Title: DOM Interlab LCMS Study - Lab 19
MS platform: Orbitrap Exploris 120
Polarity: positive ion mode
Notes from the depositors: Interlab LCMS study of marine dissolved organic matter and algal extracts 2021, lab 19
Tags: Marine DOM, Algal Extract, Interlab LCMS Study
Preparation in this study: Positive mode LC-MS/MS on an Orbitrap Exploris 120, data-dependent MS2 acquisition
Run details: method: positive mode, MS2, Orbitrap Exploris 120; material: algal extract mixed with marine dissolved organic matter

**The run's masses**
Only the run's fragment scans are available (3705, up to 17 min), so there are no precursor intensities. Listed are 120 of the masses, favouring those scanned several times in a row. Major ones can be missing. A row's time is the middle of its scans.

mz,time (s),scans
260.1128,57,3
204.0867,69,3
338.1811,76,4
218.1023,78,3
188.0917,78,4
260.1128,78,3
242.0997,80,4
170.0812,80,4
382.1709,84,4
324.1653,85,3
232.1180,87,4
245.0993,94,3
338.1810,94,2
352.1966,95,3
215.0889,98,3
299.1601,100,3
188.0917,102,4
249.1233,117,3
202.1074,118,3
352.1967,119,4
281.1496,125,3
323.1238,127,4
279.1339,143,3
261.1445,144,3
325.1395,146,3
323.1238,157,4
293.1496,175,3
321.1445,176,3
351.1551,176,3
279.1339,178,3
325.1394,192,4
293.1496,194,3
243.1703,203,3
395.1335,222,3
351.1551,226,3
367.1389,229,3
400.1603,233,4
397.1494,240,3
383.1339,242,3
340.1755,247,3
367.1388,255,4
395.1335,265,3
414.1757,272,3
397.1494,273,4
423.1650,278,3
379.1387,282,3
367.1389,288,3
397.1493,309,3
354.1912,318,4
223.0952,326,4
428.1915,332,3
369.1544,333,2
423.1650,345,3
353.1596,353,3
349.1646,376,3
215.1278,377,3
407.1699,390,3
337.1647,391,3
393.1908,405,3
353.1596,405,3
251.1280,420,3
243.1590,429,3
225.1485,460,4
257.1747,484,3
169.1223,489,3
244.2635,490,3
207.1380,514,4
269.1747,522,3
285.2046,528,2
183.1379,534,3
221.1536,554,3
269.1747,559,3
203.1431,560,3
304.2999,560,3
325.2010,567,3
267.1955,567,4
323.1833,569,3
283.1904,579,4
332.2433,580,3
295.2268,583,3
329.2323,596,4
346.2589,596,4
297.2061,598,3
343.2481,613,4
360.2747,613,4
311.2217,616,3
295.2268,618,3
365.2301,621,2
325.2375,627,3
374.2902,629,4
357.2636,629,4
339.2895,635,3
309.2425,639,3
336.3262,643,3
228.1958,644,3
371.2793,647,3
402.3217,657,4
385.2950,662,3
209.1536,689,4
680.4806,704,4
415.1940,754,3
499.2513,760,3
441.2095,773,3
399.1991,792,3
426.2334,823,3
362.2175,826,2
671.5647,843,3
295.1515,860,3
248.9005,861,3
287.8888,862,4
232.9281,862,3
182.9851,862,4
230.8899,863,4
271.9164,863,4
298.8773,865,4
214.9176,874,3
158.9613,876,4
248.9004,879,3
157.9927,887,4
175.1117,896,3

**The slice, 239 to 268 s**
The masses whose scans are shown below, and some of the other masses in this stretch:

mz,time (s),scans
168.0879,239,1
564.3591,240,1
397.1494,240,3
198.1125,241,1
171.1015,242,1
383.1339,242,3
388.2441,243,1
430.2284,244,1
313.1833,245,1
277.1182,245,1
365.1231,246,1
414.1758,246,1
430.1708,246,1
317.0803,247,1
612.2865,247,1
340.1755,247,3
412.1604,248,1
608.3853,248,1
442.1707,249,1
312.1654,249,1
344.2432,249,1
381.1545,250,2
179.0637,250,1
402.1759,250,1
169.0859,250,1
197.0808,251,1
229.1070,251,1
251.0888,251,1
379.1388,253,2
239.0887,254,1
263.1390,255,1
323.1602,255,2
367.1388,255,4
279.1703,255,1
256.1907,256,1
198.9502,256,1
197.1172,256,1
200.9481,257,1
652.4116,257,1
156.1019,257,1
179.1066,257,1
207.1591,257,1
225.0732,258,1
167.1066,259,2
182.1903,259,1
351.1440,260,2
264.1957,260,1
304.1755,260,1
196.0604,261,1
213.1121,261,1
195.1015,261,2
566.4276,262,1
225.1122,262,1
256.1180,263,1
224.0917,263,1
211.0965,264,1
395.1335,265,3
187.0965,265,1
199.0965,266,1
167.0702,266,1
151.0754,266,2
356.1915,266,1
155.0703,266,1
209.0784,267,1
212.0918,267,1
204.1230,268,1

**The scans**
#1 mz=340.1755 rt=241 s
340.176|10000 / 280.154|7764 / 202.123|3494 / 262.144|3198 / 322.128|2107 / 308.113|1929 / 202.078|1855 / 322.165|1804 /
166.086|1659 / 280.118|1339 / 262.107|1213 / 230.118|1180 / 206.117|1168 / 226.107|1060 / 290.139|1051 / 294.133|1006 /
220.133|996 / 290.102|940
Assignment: The ion is C17H26NO6+. Confidence 1.00.
Peaks:
340.176: C17H26NO6+ (precursor)
322.165: C17H24NO5+ (loss of H2O)
294.133: C15H20NO5+ (loss of C2H6O)
290.139: C16H20NO4+
280.154: C15H22NO4+ (loss of C2H4O2)
280.118: C14H18NO5+ (loss of C3H8O)
262.144: C15H20NO3+ (loss of C2H6O3)
262.107: C14H16NO4+
230.118: C14H16NO2+
226.107: C11H16NO4+ (loss of C6H10O2)
220.133: C13H18NO2+ (loss of C4H8O4)
206.117: C12H16NO2+ (loss of C5H10O4)
202.123: C13H16NO+ (loss of C4H10O5)
166.086: C9H12NO2+ (loss of C8H14O4)

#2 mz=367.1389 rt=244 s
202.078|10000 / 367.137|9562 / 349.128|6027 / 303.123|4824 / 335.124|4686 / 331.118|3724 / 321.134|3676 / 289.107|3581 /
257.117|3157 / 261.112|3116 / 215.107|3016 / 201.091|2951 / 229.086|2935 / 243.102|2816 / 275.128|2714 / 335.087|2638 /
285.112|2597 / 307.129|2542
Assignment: The ion is C18H23O8+. Confidence 1.00.
Peaks:
367.137: C18H23O8+ (precursor)
349.128: C18H21O7+ (loss of H2O)
331.118: C18H19O6+ (loss of 2 H2O)
321.134: C17H21O6+ (loss of CH2O2)
303.123: C17H19O5+ (loss of CH2O2 + H2O)
289.107: C16H17O5+ (loss of C2H6O3)
285.112: C17H17O4+
275.128: C16H19O4+ (loss of C2H4O4)
261.112: C15H17O4+ (loss of C3H6O4)
257.117: C16H17O3+ (loss of C2H6O5)
243.102: C15H15O3+ (loss of C3H8O5)
229.086: C14H13O3+ (loss of C4H10O5)
215.107: C14H15O2+ (loss of C4H8O6)
201.091: C13H13O2+ (loss of C5H10O6)

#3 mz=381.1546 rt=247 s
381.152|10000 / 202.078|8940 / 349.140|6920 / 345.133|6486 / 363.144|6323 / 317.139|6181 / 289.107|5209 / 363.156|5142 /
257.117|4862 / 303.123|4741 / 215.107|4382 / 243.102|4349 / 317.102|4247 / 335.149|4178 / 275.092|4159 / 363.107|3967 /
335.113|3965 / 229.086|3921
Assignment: Likely formula C19H24O8 ([M+H]+, ion C19H25O8+). Confidence 0.96.
Peaks:
381.152: C19H25O8+ (precursor)
363.144: C19H23O7+ (loss of H2O)
345.133: C19H21O6+ (loss of 2 H2O)
335.149: C18H23O6+ (loss of CH2O2)
335.113: C17H19O7+ (loss of C2H6O)
317.139: C18H21O5+ (loss of CH2O2 + H2O)
317.102: C17H17O6+
303.123: C17H19O5+ (loss of C2H6O3)
289.107: C16H17O5+ (loss of C3H8O3)
275.092: C15H15O5+ (loss of C4H10O3)
257.117: C16H17O3+ (loss of C3H8O5)
243.102: C15H15O3+ (loss of C4H10O5)
229.086: C14H13O3+ (loss of C5H12O5)
215.107: C14H15O2+ (loss of C5H10O6)

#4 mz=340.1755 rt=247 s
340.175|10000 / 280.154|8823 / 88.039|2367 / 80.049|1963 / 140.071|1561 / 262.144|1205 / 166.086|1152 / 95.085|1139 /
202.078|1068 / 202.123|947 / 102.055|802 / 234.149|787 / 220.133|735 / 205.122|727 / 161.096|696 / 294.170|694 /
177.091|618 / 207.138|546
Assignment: Likely formula C17H25NO6 ([M+H]+, ion C17H26NO6+). Confidence 0.88. Likely class: Carboxylic acids and derivatives.
Peaks:
340.175: C17H26NO6+ (precursor)
294.170: C16H24NO4+ (loss of CH2O2)
280.154: C15H22NO4+ (loss of C2H4O2)
262.144: C15H20NO3+ (loss of C2H6O3)
234.149: C14H20NO2+ (loss of C3H6O4)
220.133: C13H18NO2+ (loss of C4H8O4)
207.138: C13H19O2+ (loss of C4H7NO4)
205.122: C13H17O2+ (loss of C4H9NO4)
202.123: C13H16NO+ (loss of C4H10O5)
177.091: C11H13O2+ (loss of C6H13NO4)
166.086: C9H12NO2+ (loss of C8H14O4)
161.096: C11H13O+ (loss of C6H13NO5)
140.071: C7H10NO2+
102.055: C4H8NO2+
95.085: C7H11+
88.039: C3H6NO2+
80.049: C5H6N+

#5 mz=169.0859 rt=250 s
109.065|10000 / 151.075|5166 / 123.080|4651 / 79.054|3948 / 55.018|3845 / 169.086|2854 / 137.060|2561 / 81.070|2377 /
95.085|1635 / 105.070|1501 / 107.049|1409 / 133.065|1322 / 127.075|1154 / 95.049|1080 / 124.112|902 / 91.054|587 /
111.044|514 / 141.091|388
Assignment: The ion is C9H13O3+. Confidence 1.00.
Peaks:
169.086: C9H13O3+ (precursor)
151.075: C9H11O2+ (loss of H2O)
137.060: C8H9O2+ (loss of CH4O)
133.065: C9H9O+ (loss of 2 H2O)
127.075: C7H11O2+ (loss of C2H2O)
111.044: C6H7O2+ (loss of C3H6O)
109.065: C7H9O+ (loss of C2H4O2)
107.049: C7H7O+ (loss of C2H6O2)
105.070: C8H9+ (loss of CH2O2 + H2O)
95.085: C7H11+ (loss of C2H2O3)
95.049: C6H7O+ (loss of C3H6O2)
91.054: C7H7+ (loss of C2H6O3)
81.070: C6H9+ (loss of C3H4O3)
79.054: C6H7+ (loss of C3H6O3)
55.018: C3H3O+ (loss of C6H10O2)

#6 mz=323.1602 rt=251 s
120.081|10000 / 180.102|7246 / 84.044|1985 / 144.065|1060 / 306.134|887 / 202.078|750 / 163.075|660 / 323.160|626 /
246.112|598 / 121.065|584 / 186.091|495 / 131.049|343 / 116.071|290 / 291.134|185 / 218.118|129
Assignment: The ion is C16H23N2O5+. Confidence 1.00. Likely class: Carboxylic acids and derivatives.
Peaks:
323.160: C16H23N2O5+ (precursor)
306.134: C16H20NO5+ (loss of NH3)
246.112: C14H16NO3+ (loss of C2H7NO2)
186.091: C12H12NO+ (loss of C4H11NO4)
180.102: C10H14NO2+ (loss of C6H9NO3)
163.075: C10H11O2+ (loss of C6H12N2O3)
144.065: C6H10NO3+ (loss of C10H13NO2)
121.065: C8H9O+
120.081: C8H10N+
84.044: C4H6NO+

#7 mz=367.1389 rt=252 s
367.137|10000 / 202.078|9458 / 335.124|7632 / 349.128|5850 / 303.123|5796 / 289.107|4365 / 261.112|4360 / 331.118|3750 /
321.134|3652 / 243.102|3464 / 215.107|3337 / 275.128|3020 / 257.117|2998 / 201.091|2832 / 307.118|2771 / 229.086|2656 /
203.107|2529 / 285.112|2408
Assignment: Likely formula C18H22O8 ([M+H]+, ion C18H23O8+). Confidence 0.88.
Peaks:
367.137: C18H23O8+ (precursor)
349.128: C18H21O7+ (loss of H2O)
331.118: C18H19O6+ (loss of 2 H2O)
321.134: C17H21O6+ (loss of CH2O2)
307.118: C16H19O6+ (loss of C2H4O2)
303.123: C17H19O5+ (loss of CH2O2 + H2O)
289.107: C16H17O5+ (loss of C2H6O3)
285.112: C17H17O4+
275.128: C16H19O4+ (loss of C2H4O4)
261.112: C15H17O4+ (loss of C3H6O4)
257.117: C16H17O3+ (loss of C2H6O5)
243.102: C15H15O3+ (loss of C3H8O5)
229.086: C14H13O3+ (loss of C4H10O5)
215.107: C14H15O2+ (loss of C4H8O6)
203.107: C13H15O2+ (loss of C5H8O6)
201.091: C13H13O2+ (loss of C5H10O6)

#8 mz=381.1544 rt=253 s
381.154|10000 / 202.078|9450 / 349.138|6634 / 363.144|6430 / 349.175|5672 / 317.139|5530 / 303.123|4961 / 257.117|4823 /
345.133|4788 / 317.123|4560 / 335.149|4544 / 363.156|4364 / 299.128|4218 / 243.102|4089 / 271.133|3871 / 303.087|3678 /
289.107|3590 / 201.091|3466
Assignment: Likely formula C19H24O8 ([M+H]+, ion C19H25O8+). Confidence 0.96.
Peaks:
381.154: C19H25O8+ (precursor)
363.144: C19H23O7+ (loss of H2O)
345.133: C19H21O6+ (loss of 2 H2O)
335.149: C18H23O6+ (loss of CH2O2)
317.139: C18H21O5+ (loss of CH2O2 + H2O)
317.123: C14H21O8+ (loss of C5H4)
303.123: C17H19O5+ (loss of C2H6O3)
303.087: C16H15O6+
299.128: C18H19O4+
289.107: C16H17O5+ (loss of C3H8O3)
271.133: C17H19O3+ (loss of C2H6O5)
257.117: C16H17O3+ (loss of C3H8O5)
243.102: C15H15O3+ (loss of C4H10O5)
201.091: C13H13O2+ (loss of C6H12O6)

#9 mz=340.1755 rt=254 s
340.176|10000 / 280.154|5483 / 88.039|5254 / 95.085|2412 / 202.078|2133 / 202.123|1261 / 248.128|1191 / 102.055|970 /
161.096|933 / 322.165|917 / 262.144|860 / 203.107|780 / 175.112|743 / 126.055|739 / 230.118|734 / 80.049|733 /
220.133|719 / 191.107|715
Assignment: Likely formula C17H25NO6 ([M+H]+, ion C17H26NO6+). Confidence 0.77. Likely class: Carboxylic acids and derivatives.
Peaks:
340.176: C17H26NO6+ (precursor)
322.165: C17H24NO5+ (loss of H2O)
280.154: C15H22NO4+ (loss of C2H4O2)
262.144: C15H20NO3+ (loss of C2H6O3)
248.128: C14H18NO3+ (loss of C3H8O3)
230.118: C14H16NO2+
220.133: C13H18NO2+ (loss of C4H8O4)
203.107: C13H15O2+ (loss of C4H11NO4)
202.123: C13H16NO+ (loss of C4H10O5)
191.107: C12H15O2+ (loss of C5H11NO4)
175.112: C12H15O+ (loss of C5H11NO5)
161.096: C11H13O+ (loss of C6H13NO5)
126.055: C6H8NO2+
102.055: C4H8NO2+
95.085: C7H11+
88.039: C3H6NO2+
80.049: C5H6N+

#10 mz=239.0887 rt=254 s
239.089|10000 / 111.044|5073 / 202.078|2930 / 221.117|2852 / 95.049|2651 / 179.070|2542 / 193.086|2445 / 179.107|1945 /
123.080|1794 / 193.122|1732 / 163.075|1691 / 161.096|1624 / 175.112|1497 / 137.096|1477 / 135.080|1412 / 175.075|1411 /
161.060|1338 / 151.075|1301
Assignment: Ion formula probably C10H16NaO5+. Another ion of the same compound would help confirm this. Confidence 0.88.
Peaks:
239.089: C10H16NaO5+ (precursor)
179.070: C10H11O3+
163.075: C10H11O2+
161.060: C10H9O2+
151.075: C9H11O2+
137.096: C9H13O+ (loss of CH3NaO4)
135.080: C9H11O+
111.044: C6H7O2+ (loss of C4H9NaO3)
95.049: C6H7O+ (loss of C4H9NaO4)

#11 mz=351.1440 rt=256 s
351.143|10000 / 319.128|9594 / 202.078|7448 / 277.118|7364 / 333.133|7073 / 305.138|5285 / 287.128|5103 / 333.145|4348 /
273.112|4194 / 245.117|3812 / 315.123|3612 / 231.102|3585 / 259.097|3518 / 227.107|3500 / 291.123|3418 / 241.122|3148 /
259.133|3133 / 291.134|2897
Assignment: Likely formula C18H22O7 ([M+H]+, ion C18H23O7+). Confidence 0.93.
Peaks:
351.143: C18H23O7+ (precursor)
333.133: C18H21O6+ (loss of H2O)
315.123: C18H19O5+ (loss of 2 H2O)
305.138: C17H21O5+ (loss of CH2O2)
291.123: C16H19O5+ (loss of C2H4O2)
287.128: C17H19O4+ (loss of CH2O2 + H2O)
273.112: C16H17O4+ (loss of C2H6O3)
259.133: C16H19O3+ (loss of C2H4O4)
259.097: C15H15O4+ (loss of C3H8O3)
245.117: C15H17O3+ (loss of C3H6O4)
241.122: C16H17O2+ (loss of C2H6O5)
231.102: C14H15O3+ (loss of C4H8O4)
227.107: C15H15O2+ (loss of C3H8O5)

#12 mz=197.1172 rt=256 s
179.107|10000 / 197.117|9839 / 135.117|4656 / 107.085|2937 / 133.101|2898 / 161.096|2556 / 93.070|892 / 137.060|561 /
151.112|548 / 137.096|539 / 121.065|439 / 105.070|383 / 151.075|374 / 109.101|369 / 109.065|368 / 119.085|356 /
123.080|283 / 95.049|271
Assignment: Putatively Loliolide (C11H16O3, [M+H]+): CC1(C)CC(O)CC2(C)OC(=O)C=C12. Belongs to Benzofurans.
Peaks:
197.117: C11H17O3+ (precursor)
179.107: C11H15O2+ (loss of H2O)
161.096: C11H13O+ (loss of 2 H2O)
151.112: C10H15O+ (loss of CH2O2)
151.075: C9H11O2+ (loss of C2H6O)
137.096: C9H13O+ (loss of C2H4O2)
137.060: C8H9O2+ (loss of C3H8O)
135.117: C10H15+ (loss of CH2O3)
133.101: C10H13+ (loss of CH2O2 + H2O)
121.065: C8H9O+ (loss of C3H8O2)
119.085: C9H11+ (loss of C2H6O3)
109.101: C8H13+ (loss of C3H4O3)
109.065: C7H9O+ (loss of C4H8O2)
107.085: C8H11+ (loss of C3H6O3)
105.070: C8H9+ (loss of C3H8O3)
95.049: C6H7O+ (loss of C5H10O2)
93.070: C7H9+ (loss of C4H8O3)

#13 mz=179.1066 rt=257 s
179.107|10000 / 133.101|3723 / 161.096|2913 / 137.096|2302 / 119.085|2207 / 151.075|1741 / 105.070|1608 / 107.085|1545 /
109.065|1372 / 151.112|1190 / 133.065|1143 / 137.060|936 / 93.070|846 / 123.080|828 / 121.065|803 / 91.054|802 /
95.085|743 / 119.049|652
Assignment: The ion is C11H15O2+. Confidence 1.00.
Peaks:
179.107: C11H15O2+ (precursor)
161.096: C11H13O+ (loss of H2O)
151.112: C10H15O+ (loss of CO)
151.075: C9H11O2+ (loss of C2H4)
137.096: C9H13O+ (loss of C2H2O)
137.060: C8H9O2+ (loss of C3H6)
133.101: C10H13+ (loss of CH2O2)
133.065: C9H9O+ (loss of C2H6O)
121.065: C8H9O+ (loss of C3H6O)
119.085: C9H11+ (loss of C2H4O2)
119.049: C8H7O+ (loss of C3H8O)
109.065: C7H9O+ (loss of C4H6O)
107.085: C8H11+ (loss of C3H4O2)
105.070: C8H9+ (loss of C3H6O2)
95.085: C7H11+ (loss of C4H4O2)
93.070: C7H9+ (loss of C4H6O2)
91.054: C7H7+ (loss of C4H8O2)

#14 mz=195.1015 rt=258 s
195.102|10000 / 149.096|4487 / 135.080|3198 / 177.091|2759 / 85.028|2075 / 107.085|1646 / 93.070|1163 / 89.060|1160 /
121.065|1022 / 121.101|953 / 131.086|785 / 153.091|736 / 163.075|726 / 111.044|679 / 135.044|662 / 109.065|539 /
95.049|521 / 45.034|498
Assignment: The ion is C11H15O3+. Confidence 1.00.
Peaks:
195.102: C11H15O3+ (precursor)
177.091: C11H13O2+ (loss of H2O)
163.075: C10H11O2+ (loss of CH4O)
153.091: C9H13O2+ (loss of C2H2O)
149.096: C10H13O+ (loss of CH2O2)
135.080: C9H11O+ (loss of C2H4O2)
135.044: C8H7O2+ (loss of C3H8O)
131.086: C10H11+ (loss of CH2O2 + H2O)
121.065: C8H9O+ (loss of C3H6O2)
111.044: C6H7O2+ (loss of C5H8O)
109.065: C7H9O+ (loss of C4H6O2)
107.085: C8H11+ (loss of C3H4O3)
95.049: C6H7O+ (loss of C5H8O2)
93.070: C7H9+ (loss of C4H6O3)
85.028: C4H5O2+ (loss of C7H10O)
45.034: C2H5O+ (loss of C9H10O2)

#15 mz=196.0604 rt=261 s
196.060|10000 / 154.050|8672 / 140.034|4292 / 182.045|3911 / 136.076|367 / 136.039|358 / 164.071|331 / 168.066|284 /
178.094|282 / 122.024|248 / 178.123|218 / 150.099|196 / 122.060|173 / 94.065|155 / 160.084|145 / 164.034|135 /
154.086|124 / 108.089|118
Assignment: Likely formula C9H9NO4 ([M+H]+, ion C9H10NO4+). Confidence 0.97. Likely class: Pyridines and derivatives.
Peaks:
196.060: C9H10NO4+ (precursor)
182.045: C8H8NO4+ (loss of CH2)
154.050: C7H8NO3+ (loss of C2H2O)
140.034: C6H6NO3+ (loss of C3H4O)
136.039: C7H6NO2+ (loss of C2H4O2)
Possible structures for C9H9NO4 [M+H]+ (probability):
0.20 COC(=O)c1cccc(C(=O)OC)n1
0.80 something else

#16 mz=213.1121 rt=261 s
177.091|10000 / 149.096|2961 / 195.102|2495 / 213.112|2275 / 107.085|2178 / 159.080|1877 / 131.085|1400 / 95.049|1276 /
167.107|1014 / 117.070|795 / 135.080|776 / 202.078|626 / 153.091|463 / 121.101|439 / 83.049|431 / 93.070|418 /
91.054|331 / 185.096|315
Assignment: Likely formula C11H16O4 ([M+H]+, ion C11H17O4+). Confidence 0.76.
Peaks:
213.112: C11H17O4+ (precursor)
195.102: C11H15O3+ (loss of H2O)
177.091: C11H13O2+ (loss of 2 H2O)
167.107: C10H15O2+ (loss of CH2O2)
159.080: C11H11O+ (loss of 3 H2O)
153.091: C9H13O2+ (loss of C2H4O2)
149.096: C10H13O+ (loss of CH2O2 + H2O)
135.080: C9H11O+ (loss of C2H6O3)
131.085: C10H11+
117.070: C9H9+
107.085: C8H11+ (loss of C3H6O4)
95.049: C6H7O+ (loss of C5H10O3)
93.070: C7H9+ (loss of C4H8O4)
83.049: C5H7O+ (loss of C6H10O3)

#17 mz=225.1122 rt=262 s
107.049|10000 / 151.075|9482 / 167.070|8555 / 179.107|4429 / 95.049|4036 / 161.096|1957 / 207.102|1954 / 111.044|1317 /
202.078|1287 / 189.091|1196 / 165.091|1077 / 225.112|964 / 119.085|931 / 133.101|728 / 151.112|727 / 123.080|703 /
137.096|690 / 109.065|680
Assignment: The ion is C12H17O4+. Confidence 1.00.
Peaks:
225.112: C12H17O4+ (precursor)
207.102: C12H15O3+ (loss of H2O)
189.091: C12H13O2+ (loss of 2 H2O)
179.107: C11H15O2+ (loss of CH2O2)
167.070: C9H11O3+ (loss of C3H6O)
165.091: C10H13O2+ (loss of C2H4O2)
161.096: C11H13O+ (loss of CH2O2 + H2O)
151.112: C10H15O+ (loss of C2H2O3)
151.075: C9H11O2+ (loss of C3H6O2)
137.096: C9H13O+ (loss of C3H4O3)
133.101: C10H13+ (loss of C2H4O4)
119.085: C9H11+ (loss of C3H6O4)
111.044: C6H7O2+ (loss of C6H10O2)
109.065: C7H9O+ (loss of C5H8O3)
107.049: C7H7O+ (loss of C5H10O3)
95.049: C6H7O+ (loss of C6H10O3)

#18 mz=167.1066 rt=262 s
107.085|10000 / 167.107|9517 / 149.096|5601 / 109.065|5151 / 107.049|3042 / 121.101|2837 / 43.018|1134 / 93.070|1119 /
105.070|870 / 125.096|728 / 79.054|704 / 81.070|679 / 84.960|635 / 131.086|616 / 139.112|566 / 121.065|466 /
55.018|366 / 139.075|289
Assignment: The ion is C10H15O2+. Confidence 1.00.
Peaks:
167.107: C10H15O2+ (precursor)
149.096: C10H13O+ (loss of H2O)
139.112: C9H15O+ (loss of CO)
131.086: C10H11+ (loss of 2 H2O)
125.096: C8H13O+ (loss of C2H2O)
121.065: C8H9O+ (loss of C2H6O)
109.065: C7H9O+ (loss of C3H6O)
107.085: C8H11+ (loss of C2H4O2)
107.049: C7H7O+ (loss of C3H8O)
105.070: C8H9+ (loss of C2H6O2)
93.070: C7H9+ (loss of C3H6O2)
81.070: C6H9+ (loss of C4H6O2)
79.054: C6H7+ (loss of C4H8O2)
43.018: C2H3O+ (loss of C8H12O)

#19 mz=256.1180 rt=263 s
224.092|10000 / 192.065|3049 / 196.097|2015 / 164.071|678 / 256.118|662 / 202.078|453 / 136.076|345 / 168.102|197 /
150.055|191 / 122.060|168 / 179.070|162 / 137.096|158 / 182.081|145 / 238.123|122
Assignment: Likely formula C12H17NO5 ([M+H]+, ion C12H18NO5+). Confidence 0.94.
Peaks:
256.118: C12H18NO5+ (precursor)
224.092: C11H14NO4+ (loss of CH4O)
196.097: C10H14NO3+ (loss of C2H4O2)
192.065: C10H10NO3+
164.071: C9H10NO2+ (loss of C3H8O3)
Possible structures for C12H17NO5 [M+H]+ (probability):
0.08 COC(=O)CCC1(C)C=C(CC(=O)OC)NC1=O
0.06 COC(=O)C=C1CNC(=O)C1(C)CCC(=O)OC
0.04 COC(=O)CCC1C(=O)NC2(C)OC(=O)CC12C
0.82 something else

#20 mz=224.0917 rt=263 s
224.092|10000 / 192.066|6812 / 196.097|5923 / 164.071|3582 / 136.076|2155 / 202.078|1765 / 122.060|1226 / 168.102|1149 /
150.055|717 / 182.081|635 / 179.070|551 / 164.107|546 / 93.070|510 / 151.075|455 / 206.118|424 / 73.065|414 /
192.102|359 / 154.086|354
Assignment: The ion is C11H14NO4+. Confidence 1.00.
Peaks:
224.092: C11H14NO4+ (precursor)
196.097: C10H14NO3+ (loss of CO)
192.066: C10H10NO3+ (loss of CH4O)
182.081: C9H12NO3+ (loss of C2H2O)
179.070: C10H11O3+ (loss of CH3NO)
168.102: C9H14NO2+ (loss of C2O2)
164.071: C9H10NO2+ (loss of C2H4O2)
154.086: C8H12NO2+ (loss of C3H2O2)
151.075: C9H11O2+ (loss of C2H3NO2)
150.055: C8H8NO2+ (loss of C3H6O2)
136.076: C8H10NO+ (loss of C3H4O3)
122.060: C7H8NO+ (loss of C4H6O3)
93.070: C7H9+ (loss of C4H5NO4)
73.065: C4H9O+ (loss of C7H5NO3)

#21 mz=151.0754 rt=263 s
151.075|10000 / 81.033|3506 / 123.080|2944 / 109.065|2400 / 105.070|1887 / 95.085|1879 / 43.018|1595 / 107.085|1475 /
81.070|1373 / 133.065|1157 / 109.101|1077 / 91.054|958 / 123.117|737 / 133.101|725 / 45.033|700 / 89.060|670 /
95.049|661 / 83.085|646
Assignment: The ion is C9H11O2+. Confidence 1.00.
Peaks:
151.075: C9H11O2+ (precursor)
133.065: C9H9O+ (loss of H2O)
109.065: C7H9O+ (loss of C2H2O)
107.085: C8H11+ (loss of CO2)
105.070: C8H9+ (loss of CH2O2)
95.085: C7H11+ (loss of C2O2)
95.049: C6H7O+ (loss of C3H4O)
91.054: C7H7+ (loss of C2H4O2)
81.070: C6H9+ (loss of C3H2O2)
81.033: C5H5O+ (loss of C4H6O)
45.033: C2H5O+ (loss of C7H6O)
43.018: C2H3O+ (loss of C7H8O)

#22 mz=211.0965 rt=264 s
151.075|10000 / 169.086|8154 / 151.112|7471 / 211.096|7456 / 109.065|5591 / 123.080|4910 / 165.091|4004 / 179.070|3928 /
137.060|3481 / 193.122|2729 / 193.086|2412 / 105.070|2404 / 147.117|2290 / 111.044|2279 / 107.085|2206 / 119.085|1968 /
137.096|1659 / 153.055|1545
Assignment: Best formula C11H14O4 as [M+H]+; not identified further.
Peaks:
211.096: C11H15O4+ (precursor)
193.086: C11H13O3+ (loss of H2O)
179.070: C10H11O3+ (loss of CH4O)
169.086: C9H13O3+ (loss of C2H2O)
165.091: C10H13O2+ (loss of CH2O2)
153.055: C8H9O3+ (loss of C3H6O)
151.075: C9H11O2+ (loss of C2H4O2)
137.096: C9H13O+ (loss of C2H2O3)
137.060: C8H9O2+ (loss of C3H6O2)
119.085: C9H11+ (loss of C2H4O4)
111.044: C6H7O2+ (loss of C5H8O2)
109.065: C7H9O+ (loss of C4H6O3)
107.085: C8H11+ (loss of C3H4O4)
105.070: C8H9+ (loss of C3H6O4)

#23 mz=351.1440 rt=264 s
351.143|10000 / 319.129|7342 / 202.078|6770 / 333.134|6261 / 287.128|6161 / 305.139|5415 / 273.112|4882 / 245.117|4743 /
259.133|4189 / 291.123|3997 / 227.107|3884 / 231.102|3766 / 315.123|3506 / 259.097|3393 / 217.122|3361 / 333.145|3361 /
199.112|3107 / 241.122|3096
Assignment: Likely formula C18H22O7 ([M+H]+, ion C18H23O7+). Confidence 0.85.
Peaks:
351.143: C18H23O7+ (precursor)
333.134: C18H21O6+ (loss of H2O)
315.123: C18H19O5+ (loss of 2 H2O)
305.139: C17H21O5+ (loss of CH2O2)
291.123: C16H19O5+ (loss of C2H4O2)
287.128: C17H19O4+ (loss of CH2O2 + H2O)
273.112: C16H17O4+ (loss of C2H6O3)
259.133: C16H19O3+ (loss of C2H4O4)
259.097: C15H15O4+ (loss of C3H8O3)
245.117: C15H17O3+ (loss of C3H6O4)
241.122: C16H17O2+ (loss of C2H6O5)
231.102: C14H15O3+ (loss of C4H8O4)
227.107: C15H15O2+ (loss of C3H8O5)
217.122: C14H17O2+ (loss of C4H6O5)
199.112: C14H15O+ (loss of C4H8O6)

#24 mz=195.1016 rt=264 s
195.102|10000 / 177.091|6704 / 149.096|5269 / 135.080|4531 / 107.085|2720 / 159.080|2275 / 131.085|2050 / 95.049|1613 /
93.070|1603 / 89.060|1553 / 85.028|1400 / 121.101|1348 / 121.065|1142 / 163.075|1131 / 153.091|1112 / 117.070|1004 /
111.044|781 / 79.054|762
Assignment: The ion is C11H15O3+. Confidence 1.00.
Peaks:
195.102: C11H15O3+ (precursor)
177.091: C11H13O2+ (loss of H2O)
163.075: C10H11O2+ (loss of CH4O)
159.080: C11H11O+ (loss of 2 H2O)
153.091: C9H13O2+ (loss of C2H2O)
149.096: C10H13O+ (loss of CH2O2)
135.080: C9H11O+ (loss of C2H4O2)
131.085: C10H11+ (loss of CH2O2 + H2O)
121.065: C8H9O+ (loss of C3H6O2)
117.070: C9H9+ (loss of C2H6O3)
111.044: C6H7O2+ (loss of C5H8O)
107.085: C8H11+ (loss of C3H4O3)
95.049: C6H7O+ (loss of C5H8O2)
93.070: C7H9+ (loss of C4H6O3)
85.028: C4H5O2+ (loss of C7H10O)
79.054: C6H7+ (loss of C5H8O3)

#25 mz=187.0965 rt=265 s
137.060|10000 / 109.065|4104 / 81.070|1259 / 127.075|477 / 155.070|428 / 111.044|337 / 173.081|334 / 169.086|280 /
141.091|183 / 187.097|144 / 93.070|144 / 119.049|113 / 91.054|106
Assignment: The ion is C9H15O4+. Confidence 1.00.
Peaks:
187.097: C9H15O4+ (precursor)
155.070: C8H11O3+ (loss of CH4O)
137.060: C8H9O2+
127.075: C7H11O2+ (loss of C2H4O2)
109.065: C7H9O+ (loss of C2H6O3)
81.070: C6H9+ (loss of C3H6O4)

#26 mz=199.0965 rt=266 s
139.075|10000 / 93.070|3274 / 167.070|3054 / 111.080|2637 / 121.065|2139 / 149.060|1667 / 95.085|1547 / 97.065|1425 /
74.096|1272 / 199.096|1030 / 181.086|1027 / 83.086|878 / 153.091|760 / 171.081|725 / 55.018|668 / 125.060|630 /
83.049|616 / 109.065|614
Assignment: Likely formula C10H14O4 ([M+H]+, ion C10H15O4+). Confidence 0.84.
Peaks:
199.096: C10H15O4+ (precursor)
181.086: C10H13O3+ (loss of H2O)
167.070: C9H11O3+ (loss of CH4O)
153.091: C9H13O2+ (loss of CH2O2)
149.060: C9H9O2+
139.075: C8H11O2+ (loss of C2H4O2)
125.060: C7H9O2+ (loss of C3H6O2)
121.065: C8H9O+ (loss of C2H6O3)
111.080: C7H11O+ (loss of C3H4O3)
109.065: C7H9O+ (loss of C3H6O3)
97.065: C6H9O+ (loss of C4H6O3)
95.085: C7H11+ (loss of C3H4O4)
93.070: C7H9+ (loss of C3H6O4)
83.086: C6H11+ (loss of C4H4O4)
83.049: C5H7O+ (loss of C5H8O3)
55.018: C3H3O+ (loss of C7H12O3)

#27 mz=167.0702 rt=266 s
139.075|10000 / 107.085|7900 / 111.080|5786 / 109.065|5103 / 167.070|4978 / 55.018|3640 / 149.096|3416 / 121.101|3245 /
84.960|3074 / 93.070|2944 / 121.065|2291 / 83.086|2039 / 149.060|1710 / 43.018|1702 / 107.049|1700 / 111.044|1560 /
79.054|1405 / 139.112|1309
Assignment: The ion is C9H11O3+. Confidence 1.00.
Peaks:
167.070: C9H11O3+ (precursor)
149.060: C9H9O2+ (loss of H2O)
139.075: C8H11O2+ (loss of CO)
121.065: C8H9O+ (loss of CH2O2)
111.080: C7H11O+ (loss of C2O2)
111.044: C6H7O2+ (loss of C3H4O)
109.065: C7H9O+ (loss of C2H2O2)
107.049: C7H7O+ (loss of C2H4O2)
93.070: C7H9+ (loss of C2H2O3)
83.086: C6H11+ (loss of C3O3)
79.054: C6H7+ (loss of C3H4O3)
55.018: C3H3O+ (loss of C6H8O2)
43.018: C2H3O+ (loss of C7H8O2)

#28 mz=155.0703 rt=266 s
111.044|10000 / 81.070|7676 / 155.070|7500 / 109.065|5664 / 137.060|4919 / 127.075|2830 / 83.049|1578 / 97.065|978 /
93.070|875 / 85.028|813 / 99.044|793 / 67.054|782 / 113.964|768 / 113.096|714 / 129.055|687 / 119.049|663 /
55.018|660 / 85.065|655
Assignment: The ion is C8H11O3+. Confidence 1.00.
Peaks:
155.070: C8H11O3+ (precursor)
137.060: C8H9O2+ (loss of H2O)
129.055: C6H9O3+ (loss of C2H2)
127.075: C7H11O2+ (loss of CO)
119.049: C8H7O+ (loss of 2 H2O)
111.044: C6H7O2+ (loss of C2H4O)
109.065: C7H9O+ (loss of CH2O2)
99.044: C5H7O2+ (loss of C3H4O)
97.065: C6H9O+ (loss of C2H2O2)
93.070: C7H9+ (loss of CH2O3)
85.065: C5H9O+ (loss of C3H2O2)
85.028: C4H5O2+ (loss of C4H6O)
83.049: C5H7O+ (loss of C3H4O2)
81.070: C6H9+ (loss of C2H2O3)
67.054: C5H7+ (loss of C3H4O3)
55.018: C3H3O+ (loss of C5H8O2)

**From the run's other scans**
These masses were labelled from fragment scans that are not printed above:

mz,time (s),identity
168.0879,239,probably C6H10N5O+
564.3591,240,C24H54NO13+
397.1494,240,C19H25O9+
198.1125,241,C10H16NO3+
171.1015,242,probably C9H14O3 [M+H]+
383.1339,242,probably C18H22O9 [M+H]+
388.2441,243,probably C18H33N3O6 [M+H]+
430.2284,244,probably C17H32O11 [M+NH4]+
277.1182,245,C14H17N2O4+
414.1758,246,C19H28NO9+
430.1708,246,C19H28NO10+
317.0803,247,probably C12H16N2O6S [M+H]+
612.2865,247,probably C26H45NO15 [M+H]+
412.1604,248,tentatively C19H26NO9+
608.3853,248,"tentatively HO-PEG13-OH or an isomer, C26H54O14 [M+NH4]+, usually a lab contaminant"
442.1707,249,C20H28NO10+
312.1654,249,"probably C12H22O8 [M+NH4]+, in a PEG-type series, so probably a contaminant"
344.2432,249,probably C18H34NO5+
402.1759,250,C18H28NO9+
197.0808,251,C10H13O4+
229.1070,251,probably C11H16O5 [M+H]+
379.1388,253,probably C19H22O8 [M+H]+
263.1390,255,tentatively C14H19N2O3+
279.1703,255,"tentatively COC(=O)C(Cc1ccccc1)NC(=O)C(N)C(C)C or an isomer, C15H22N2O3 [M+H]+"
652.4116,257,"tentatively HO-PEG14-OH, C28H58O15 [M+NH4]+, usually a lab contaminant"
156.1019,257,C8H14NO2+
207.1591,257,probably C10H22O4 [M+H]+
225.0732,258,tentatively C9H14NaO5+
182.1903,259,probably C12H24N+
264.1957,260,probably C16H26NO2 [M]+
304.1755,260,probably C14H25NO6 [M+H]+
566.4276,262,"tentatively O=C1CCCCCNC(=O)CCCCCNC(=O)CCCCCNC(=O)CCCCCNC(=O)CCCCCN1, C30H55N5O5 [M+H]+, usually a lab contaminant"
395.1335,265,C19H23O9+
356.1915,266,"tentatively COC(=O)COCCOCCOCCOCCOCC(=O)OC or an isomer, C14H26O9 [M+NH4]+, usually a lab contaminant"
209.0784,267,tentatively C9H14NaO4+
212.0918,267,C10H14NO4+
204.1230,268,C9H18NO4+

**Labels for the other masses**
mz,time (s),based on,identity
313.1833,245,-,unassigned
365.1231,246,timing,probably [M+H-H2O]+ of the molecule that gives 383.1339 (C18H22O9)
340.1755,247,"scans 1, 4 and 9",probably C17H25NO6 [M+H]+
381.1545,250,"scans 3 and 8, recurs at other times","probably C19H24O8 [M+H]+ (perhaps background, or a peak's tail)"
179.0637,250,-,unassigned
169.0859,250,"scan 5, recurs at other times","C9H13O3+ (perhaps background, or a peak's tail)"
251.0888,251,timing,probably [M+Na]+ of the molecule that gives 229.1070 (C11H16O5)
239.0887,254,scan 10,tentatively C10H16NaO5+
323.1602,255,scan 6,C16H23N2O5+
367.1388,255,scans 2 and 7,probably C18H22O8 [M+H]+
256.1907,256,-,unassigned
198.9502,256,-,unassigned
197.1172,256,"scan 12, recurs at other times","putatively Loliolide, C11H16O3 [M+H]+ (perhaps background, or a peak's tail)"
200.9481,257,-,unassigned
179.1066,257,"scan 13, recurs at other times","C11H15O2+ (perhaps background, or a peak's tail)"
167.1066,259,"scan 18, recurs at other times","C10H15O2+ (perhaps background, or a peak's tail)"
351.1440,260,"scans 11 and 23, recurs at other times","probably C18H22O7 [M+H]+ (perhaps background, or a peak's tail)"
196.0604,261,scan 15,probably C9H9NO4 [M+H]+
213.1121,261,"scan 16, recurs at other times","probably C11H16O4 [M+H]+ (perhaps background, or a peak's tail)"
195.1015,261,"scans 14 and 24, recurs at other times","C11H15O3+ (perhaps background, or a peak's tail)"
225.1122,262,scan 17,C12H17O4+
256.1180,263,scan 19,probably C12H17NO5 [M+H]+
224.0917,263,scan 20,C11H14NO4+
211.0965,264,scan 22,probably C11H14O4 [M+H]+
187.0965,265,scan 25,C9H15O4+
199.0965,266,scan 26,probably C10H14O4 [M+H]+
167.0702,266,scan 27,C9H11O3+
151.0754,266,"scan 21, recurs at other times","C9H11O2+ (perhaps background, or a peak's tail)"
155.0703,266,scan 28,C8H11O3+

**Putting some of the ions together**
- At 242 s, 2 masses probably come from one molecule, C18H22O9: 383.1339 [M+H]+ and 365.1231 [M+H-H2O]+.
- At 251 s, 2 masses probably come from one molecule, C11H16O5: 229.1070 [M+H]+ and 251.0888 [M+Na]+.